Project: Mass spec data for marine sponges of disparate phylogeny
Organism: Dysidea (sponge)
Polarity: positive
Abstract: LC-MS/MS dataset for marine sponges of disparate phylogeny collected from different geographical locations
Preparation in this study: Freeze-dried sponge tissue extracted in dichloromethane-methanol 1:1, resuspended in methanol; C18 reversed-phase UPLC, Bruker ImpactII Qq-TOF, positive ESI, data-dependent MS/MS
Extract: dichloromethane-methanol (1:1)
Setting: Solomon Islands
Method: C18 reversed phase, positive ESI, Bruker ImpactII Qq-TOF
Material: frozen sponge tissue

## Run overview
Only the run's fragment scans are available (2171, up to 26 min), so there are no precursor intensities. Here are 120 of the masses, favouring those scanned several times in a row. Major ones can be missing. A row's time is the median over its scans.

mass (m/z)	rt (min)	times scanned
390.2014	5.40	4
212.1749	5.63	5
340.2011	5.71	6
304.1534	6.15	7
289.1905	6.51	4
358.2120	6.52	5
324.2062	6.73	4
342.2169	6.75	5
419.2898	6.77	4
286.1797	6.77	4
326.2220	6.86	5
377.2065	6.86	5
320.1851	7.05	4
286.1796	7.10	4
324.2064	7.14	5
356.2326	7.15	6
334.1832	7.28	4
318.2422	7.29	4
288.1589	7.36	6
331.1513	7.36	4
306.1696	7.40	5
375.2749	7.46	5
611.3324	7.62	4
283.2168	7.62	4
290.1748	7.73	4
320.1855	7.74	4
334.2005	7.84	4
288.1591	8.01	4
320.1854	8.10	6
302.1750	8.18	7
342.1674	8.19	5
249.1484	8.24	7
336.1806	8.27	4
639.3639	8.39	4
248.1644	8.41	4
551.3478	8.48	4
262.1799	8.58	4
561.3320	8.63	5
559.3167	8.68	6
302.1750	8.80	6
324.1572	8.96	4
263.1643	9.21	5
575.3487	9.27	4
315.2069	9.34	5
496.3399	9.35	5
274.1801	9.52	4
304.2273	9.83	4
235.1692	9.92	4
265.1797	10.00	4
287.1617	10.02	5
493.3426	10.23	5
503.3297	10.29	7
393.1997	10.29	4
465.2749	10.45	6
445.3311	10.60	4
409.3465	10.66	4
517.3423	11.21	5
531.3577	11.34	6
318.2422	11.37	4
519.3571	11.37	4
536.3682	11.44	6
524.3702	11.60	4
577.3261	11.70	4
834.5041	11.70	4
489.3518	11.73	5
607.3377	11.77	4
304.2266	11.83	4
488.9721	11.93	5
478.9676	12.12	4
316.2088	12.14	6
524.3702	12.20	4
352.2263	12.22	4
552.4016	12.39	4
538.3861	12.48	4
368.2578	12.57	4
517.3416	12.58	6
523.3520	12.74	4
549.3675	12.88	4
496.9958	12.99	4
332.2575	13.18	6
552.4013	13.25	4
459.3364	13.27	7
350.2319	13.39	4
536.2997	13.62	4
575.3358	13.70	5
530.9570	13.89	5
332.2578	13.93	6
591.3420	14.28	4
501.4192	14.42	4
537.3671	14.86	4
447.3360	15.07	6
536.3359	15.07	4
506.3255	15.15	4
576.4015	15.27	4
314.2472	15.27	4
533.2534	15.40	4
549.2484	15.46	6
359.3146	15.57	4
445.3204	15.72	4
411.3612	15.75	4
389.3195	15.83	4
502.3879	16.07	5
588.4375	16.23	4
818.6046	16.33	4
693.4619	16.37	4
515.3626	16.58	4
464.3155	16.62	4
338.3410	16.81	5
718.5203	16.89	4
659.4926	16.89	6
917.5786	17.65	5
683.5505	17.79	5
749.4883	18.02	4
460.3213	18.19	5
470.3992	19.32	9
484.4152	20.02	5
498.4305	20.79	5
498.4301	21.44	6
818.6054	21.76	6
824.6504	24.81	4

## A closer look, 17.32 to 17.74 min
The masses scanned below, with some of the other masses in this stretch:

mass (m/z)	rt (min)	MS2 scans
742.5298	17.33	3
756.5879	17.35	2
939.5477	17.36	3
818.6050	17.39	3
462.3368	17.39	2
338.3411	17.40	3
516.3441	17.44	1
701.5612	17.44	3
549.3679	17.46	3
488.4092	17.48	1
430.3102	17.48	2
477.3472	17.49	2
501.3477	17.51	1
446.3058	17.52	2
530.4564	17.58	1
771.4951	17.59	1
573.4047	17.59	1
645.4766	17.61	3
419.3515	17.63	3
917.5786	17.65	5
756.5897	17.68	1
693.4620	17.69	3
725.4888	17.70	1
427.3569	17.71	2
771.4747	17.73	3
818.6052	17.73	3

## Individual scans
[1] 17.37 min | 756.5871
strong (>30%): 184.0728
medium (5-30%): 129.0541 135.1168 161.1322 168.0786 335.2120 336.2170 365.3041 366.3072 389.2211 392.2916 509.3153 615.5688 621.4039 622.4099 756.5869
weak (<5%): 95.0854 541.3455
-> Composition C43H83NO7P+; not identified further. Confidence 0.96.
Peak formulas, by exact mass:
- 756.5869 precursor
- 615.5688 C41H75O3+ (loss of C2H8NO4P)
- 392.2916 C20H43NO4P+
- 365.3041 C23H41O3+
- 184.0728 C5H15NO4P+
- 168.0786 C5H15NO3P+
- 161.1322 C12H17+
- 129.0541 C6H9O3+
- 95.0854 C7H11+

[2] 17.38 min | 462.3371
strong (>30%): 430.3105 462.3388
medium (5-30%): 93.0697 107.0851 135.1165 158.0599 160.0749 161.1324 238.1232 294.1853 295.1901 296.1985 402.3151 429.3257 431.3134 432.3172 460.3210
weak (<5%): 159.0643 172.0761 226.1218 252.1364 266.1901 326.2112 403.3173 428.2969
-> Tentative composition C31H44NO2+. Confidence 0.51.
Peak formulas, by exact mass:
- 462.3388 precursor
- 430.3105 C30H40NO+ (loss of CH4O)
- 402.3151 C29H40N+ (loss of C2H4O2)
- 294.1853 C20H24NO+ (loss of C11H20O)
- 238.1232 C16H16NO+
- 161.1324 C12H17+
- 160.0749 C10H10NO+
- 158.0599 C10H8NO+
- 107.0851 C8H11+
- 93.0697 C7H9+

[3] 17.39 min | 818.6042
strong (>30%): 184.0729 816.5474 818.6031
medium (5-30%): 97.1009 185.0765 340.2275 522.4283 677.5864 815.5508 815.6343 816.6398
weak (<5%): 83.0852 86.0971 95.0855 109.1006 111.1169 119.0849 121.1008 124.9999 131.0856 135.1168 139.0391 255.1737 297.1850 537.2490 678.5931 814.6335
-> Composition C48H85NO7P+; not identified further. Confidence 0.99. Class: Glycerophospholipids.
Peak formulas, by exact mass:
- 818.6031 precursor
- 677.5864 C46H77O3+ (loss of C2H8NO4P)
- 340.2275 C22H30NO2+
- 184.0729 C5H15NO4P+
- 139.0391 C7H7O3+
- 97.1009 C7H13+

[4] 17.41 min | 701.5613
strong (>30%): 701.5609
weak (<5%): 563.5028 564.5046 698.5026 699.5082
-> Tentative composition C44H78O4P+.

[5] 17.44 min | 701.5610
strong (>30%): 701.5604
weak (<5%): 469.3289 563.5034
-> Tentative composition C44H78O4P+. This scan alone may not settle the call.

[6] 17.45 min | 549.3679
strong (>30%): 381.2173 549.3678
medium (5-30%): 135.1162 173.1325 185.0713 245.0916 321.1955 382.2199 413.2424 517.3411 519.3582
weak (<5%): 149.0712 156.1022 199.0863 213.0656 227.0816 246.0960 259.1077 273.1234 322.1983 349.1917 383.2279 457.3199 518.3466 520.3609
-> Precursor loses CH2O to 519.3582, CH4O to 517.3411. Low-mass fragments fit 173.1325 C13H17+. Ranked ion formulas (unconfirmed): C34H49N2O4+ 0.29. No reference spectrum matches.

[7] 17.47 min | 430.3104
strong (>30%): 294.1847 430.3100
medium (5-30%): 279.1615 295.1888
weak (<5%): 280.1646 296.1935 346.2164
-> Ranked ion formulas (unconfirmed): C30H40NO+ 0.72. The first would be C30H39NO as [M+H]+. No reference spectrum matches.

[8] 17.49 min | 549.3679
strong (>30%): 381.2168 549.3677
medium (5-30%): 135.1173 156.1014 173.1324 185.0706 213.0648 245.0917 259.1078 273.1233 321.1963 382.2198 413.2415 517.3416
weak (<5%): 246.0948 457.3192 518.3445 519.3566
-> Precursor loses CH4O to 517.3416. Low-mass fragments fit 173.1324 C13H17+. Ranked ion formulas (unconfirmed): C34H49N2O4+ 0.44. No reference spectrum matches.

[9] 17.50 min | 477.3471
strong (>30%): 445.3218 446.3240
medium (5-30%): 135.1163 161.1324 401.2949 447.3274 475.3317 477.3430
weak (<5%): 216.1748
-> Precursor loses CH4O to 445.3218. Low-mass fragments fit 161.1324 C12H17+. No confident formula. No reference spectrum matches.

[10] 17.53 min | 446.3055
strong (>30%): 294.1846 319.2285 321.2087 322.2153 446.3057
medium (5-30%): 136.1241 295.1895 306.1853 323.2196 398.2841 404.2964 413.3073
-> Precursor loses C2H2O to 404.2964. Ranked ion formulas (unconfirmed): C30H40NO2+ 0.51. The first would be C30H39NO2 as [M+H]+. Assuming C30H40NO2+: assigned product ions: 398.2841 C29H36N+, 322.2153 C22H28NO+, 306.1853 C21H24NO+, 294.1846 C20H24NO+. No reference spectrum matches.

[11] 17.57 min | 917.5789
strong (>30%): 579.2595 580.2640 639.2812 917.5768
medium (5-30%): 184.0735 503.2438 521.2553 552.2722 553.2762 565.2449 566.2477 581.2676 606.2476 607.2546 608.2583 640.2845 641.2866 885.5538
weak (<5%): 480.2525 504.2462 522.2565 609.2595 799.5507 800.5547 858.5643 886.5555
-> Tentative composition C56H77N4O7+. Confidence 0.63.
Ranked candidates for C56H76N4O7 [M+H]+:
- 31% C=Cc1c(C)c2cc3nc(c4c5nc(cc6[nH]c(cc1[nH]2)c(C)c6CC)C(C)=C5C(=O)OC4(OC)C(=O)OC)C(CCC(=O)OCC=C(C)CCCC(C)CCCC(C)CCCC(C)C)C3C
- 69% other
Peak formulas, by exact mass:
- 917.5768 precursor
- 885.5538 C55H73N4O6+ (loss of CH4O)
- 639.2812 C36H39N4O7+
- 607.2546 C35H35N4O6+
- 606.2476 C37H36NO7+
- 579.2595 C34H35N4O5+
- 565.2449 C33H33N4O5+
- 553.2762 C30H39N3O7+•
- 480.2525 C32H34NO3+

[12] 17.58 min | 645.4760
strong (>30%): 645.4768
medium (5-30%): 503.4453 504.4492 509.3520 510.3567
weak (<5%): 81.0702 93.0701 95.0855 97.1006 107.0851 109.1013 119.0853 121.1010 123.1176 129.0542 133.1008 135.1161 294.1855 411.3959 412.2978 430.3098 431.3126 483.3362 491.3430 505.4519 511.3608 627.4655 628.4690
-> Low-mass fragments fit 133.1008 C10H13+, 109.1013 C8H13+, 95.0855 C7H11+, 81.0702 C6H9+. No confident formula. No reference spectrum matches.

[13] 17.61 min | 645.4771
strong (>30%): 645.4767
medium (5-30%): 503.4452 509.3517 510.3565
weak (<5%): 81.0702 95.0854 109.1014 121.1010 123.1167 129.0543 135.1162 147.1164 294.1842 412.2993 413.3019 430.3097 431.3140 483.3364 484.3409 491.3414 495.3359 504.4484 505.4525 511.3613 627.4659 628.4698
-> Precursor loses H2O to 627.4659. Low-mass fragments fit 129.0543 C6H9O3+, 95.0854 C7H11+. No confident formula. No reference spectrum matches.

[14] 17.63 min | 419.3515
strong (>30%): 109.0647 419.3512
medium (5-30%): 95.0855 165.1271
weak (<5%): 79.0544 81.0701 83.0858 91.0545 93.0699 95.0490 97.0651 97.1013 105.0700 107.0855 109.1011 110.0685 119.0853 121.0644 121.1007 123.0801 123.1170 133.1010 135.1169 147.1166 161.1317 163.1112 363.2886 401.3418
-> Composition C27H47O3+; not identified further. Confidence 0.99.
Peak formulas, by exact mass:
- 419.3512 precursor
- 363.2886 C23H39O3+ (loss of C4H8)
- 165.1271 C11H17O+
- 147.1166 C11H15+
- 123.0801 C8H11O+
- 119.0853 C9H11+
- 109.1011 C8H13+
- 109.0647 C7H9O+
- 107.0855 C8H11+
- 105.0700 C8H9+
- 97.0651 C6H9O+
- 95.0855 C7H11+
- 95.0490 C6H7O+
- 93.0699 C7H9+
- 81.0701 C6H9+

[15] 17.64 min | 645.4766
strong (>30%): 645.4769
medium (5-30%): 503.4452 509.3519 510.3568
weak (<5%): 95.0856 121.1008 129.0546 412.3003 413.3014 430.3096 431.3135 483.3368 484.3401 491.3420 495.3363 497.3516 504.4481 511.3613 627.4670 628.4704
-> Precursor loses H2O to 627.4670. Low-mass fragments fit 129.0546 C6H9O3+. No confident formula. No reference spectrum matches.

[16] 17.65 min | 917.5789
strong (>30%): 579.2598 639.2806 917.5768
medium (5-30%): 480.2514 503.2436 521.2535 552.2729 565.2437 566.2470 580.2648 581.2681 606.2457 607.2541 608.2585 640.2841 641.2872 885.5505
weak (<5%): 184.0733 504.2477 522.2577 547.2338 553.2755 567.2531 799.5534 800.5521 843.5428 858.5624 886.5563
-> Tentative composition C56H77N4O7+. Confidence 0.63.
Ranked candidates for C56H76N4O7 [M+H]+:
- 31% C=Cc1c(C)c2cc3nc(c4c5nc(cc6[nH]c(cc1[nH]2)c(C)c6CC)C(C)=C5C(=O)OC4(OC)C(=O)OC)C(CCC(=O)OCC=C(C)CCCC(C)CCCC(C)CCCC(C)C)C3C
- 69% other
Peak formulas, by exact mass:
- 917.5768 precursor
- 885.5505 C55H73N4O6+ (loss of CH4O)
- 639.2806 C36H39N4O7+
- 607.2541 C35H35N4O6+
- 606.2457 C35H34N4O6+•
- 579.2598 C34H35N4O5+
- 565.2437 C33H33N4O5+

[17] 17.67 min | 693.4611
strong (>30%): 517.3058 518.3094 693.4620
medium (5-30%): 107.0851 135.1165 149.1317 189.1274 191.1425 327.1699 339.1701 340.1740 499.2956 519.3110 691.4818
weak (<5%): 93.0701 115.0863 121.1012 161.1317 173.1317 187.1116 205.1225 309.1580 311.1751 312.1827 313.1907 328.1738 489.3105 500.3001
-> Low-mass fragments fit 107.0851 C8H11+. No confident formula. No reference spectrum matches.

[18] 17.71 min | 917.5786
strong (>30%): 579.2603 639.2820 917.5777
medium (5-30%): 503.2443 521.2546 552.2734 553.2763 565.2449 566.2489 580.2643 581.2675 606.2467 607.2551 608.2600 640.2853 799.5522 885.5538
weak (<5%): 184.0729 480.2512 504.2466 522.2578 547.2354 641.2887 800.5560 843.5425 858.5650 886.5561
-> Tentative composition C56H77N4O7+. Confidence 0.63.
Ranked candidates for C56H76N4O7 [M+H]+:
- 31% C=Cc1c(C)c2cc3nc(c4c5nc(cc6[nH]c(cc1[nH]2)c(C)c6CC)C(C)=C5C(=O)OC4(OC)C(=O)OC)C(CCC(=O)OCC=C(C)CCCC(C)CCCC(C)CCCC(C)C)C3C
- 69% other
Peak formulas, by exact mass:
- 917.5777 precursor
- 885.5538 C55H73N4O6+ (loss of CH4O)
- 639.2820 C36H39N4O7+
- 607.2551 C35H35N4O6+
- 579.2603 C34H35N4O5+
- 565.2449 C33H33N4O5+
- 552.2734 C35H38NO5+

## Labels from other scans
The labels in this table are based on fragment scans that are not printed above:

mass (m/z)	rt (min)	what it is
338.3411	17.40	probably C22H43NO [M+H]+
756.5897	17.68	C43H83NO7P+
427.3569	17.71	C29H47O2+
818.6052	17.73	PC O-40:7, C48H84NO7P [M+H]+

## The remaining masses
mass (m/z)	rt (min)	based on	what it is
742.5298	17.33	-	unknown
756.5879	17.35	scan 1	C43H83NO7P+
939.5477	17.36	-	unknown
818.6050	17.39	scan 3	C48H85NO7P+
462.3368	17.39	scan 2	tentatively C31H44NO2+
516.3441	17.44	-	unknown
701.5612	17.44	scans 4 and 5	tentatively C44H78O4P+
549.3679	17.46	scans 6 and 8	unknown
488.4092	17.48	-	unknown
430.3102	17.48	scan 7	unknown
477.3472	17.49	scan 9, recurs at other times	unknown (perhaps background, or a peak's tail)
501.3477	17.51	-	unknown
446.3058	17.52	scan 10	unknown
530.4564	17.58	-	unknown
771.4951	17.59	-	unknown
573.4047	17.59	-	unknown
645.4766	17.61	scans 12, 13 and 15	unknown
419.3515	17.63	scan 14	C27H47O3+
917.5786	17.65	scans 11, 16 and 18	tentatively C56H77N4O7+
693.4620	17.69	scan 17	unknown
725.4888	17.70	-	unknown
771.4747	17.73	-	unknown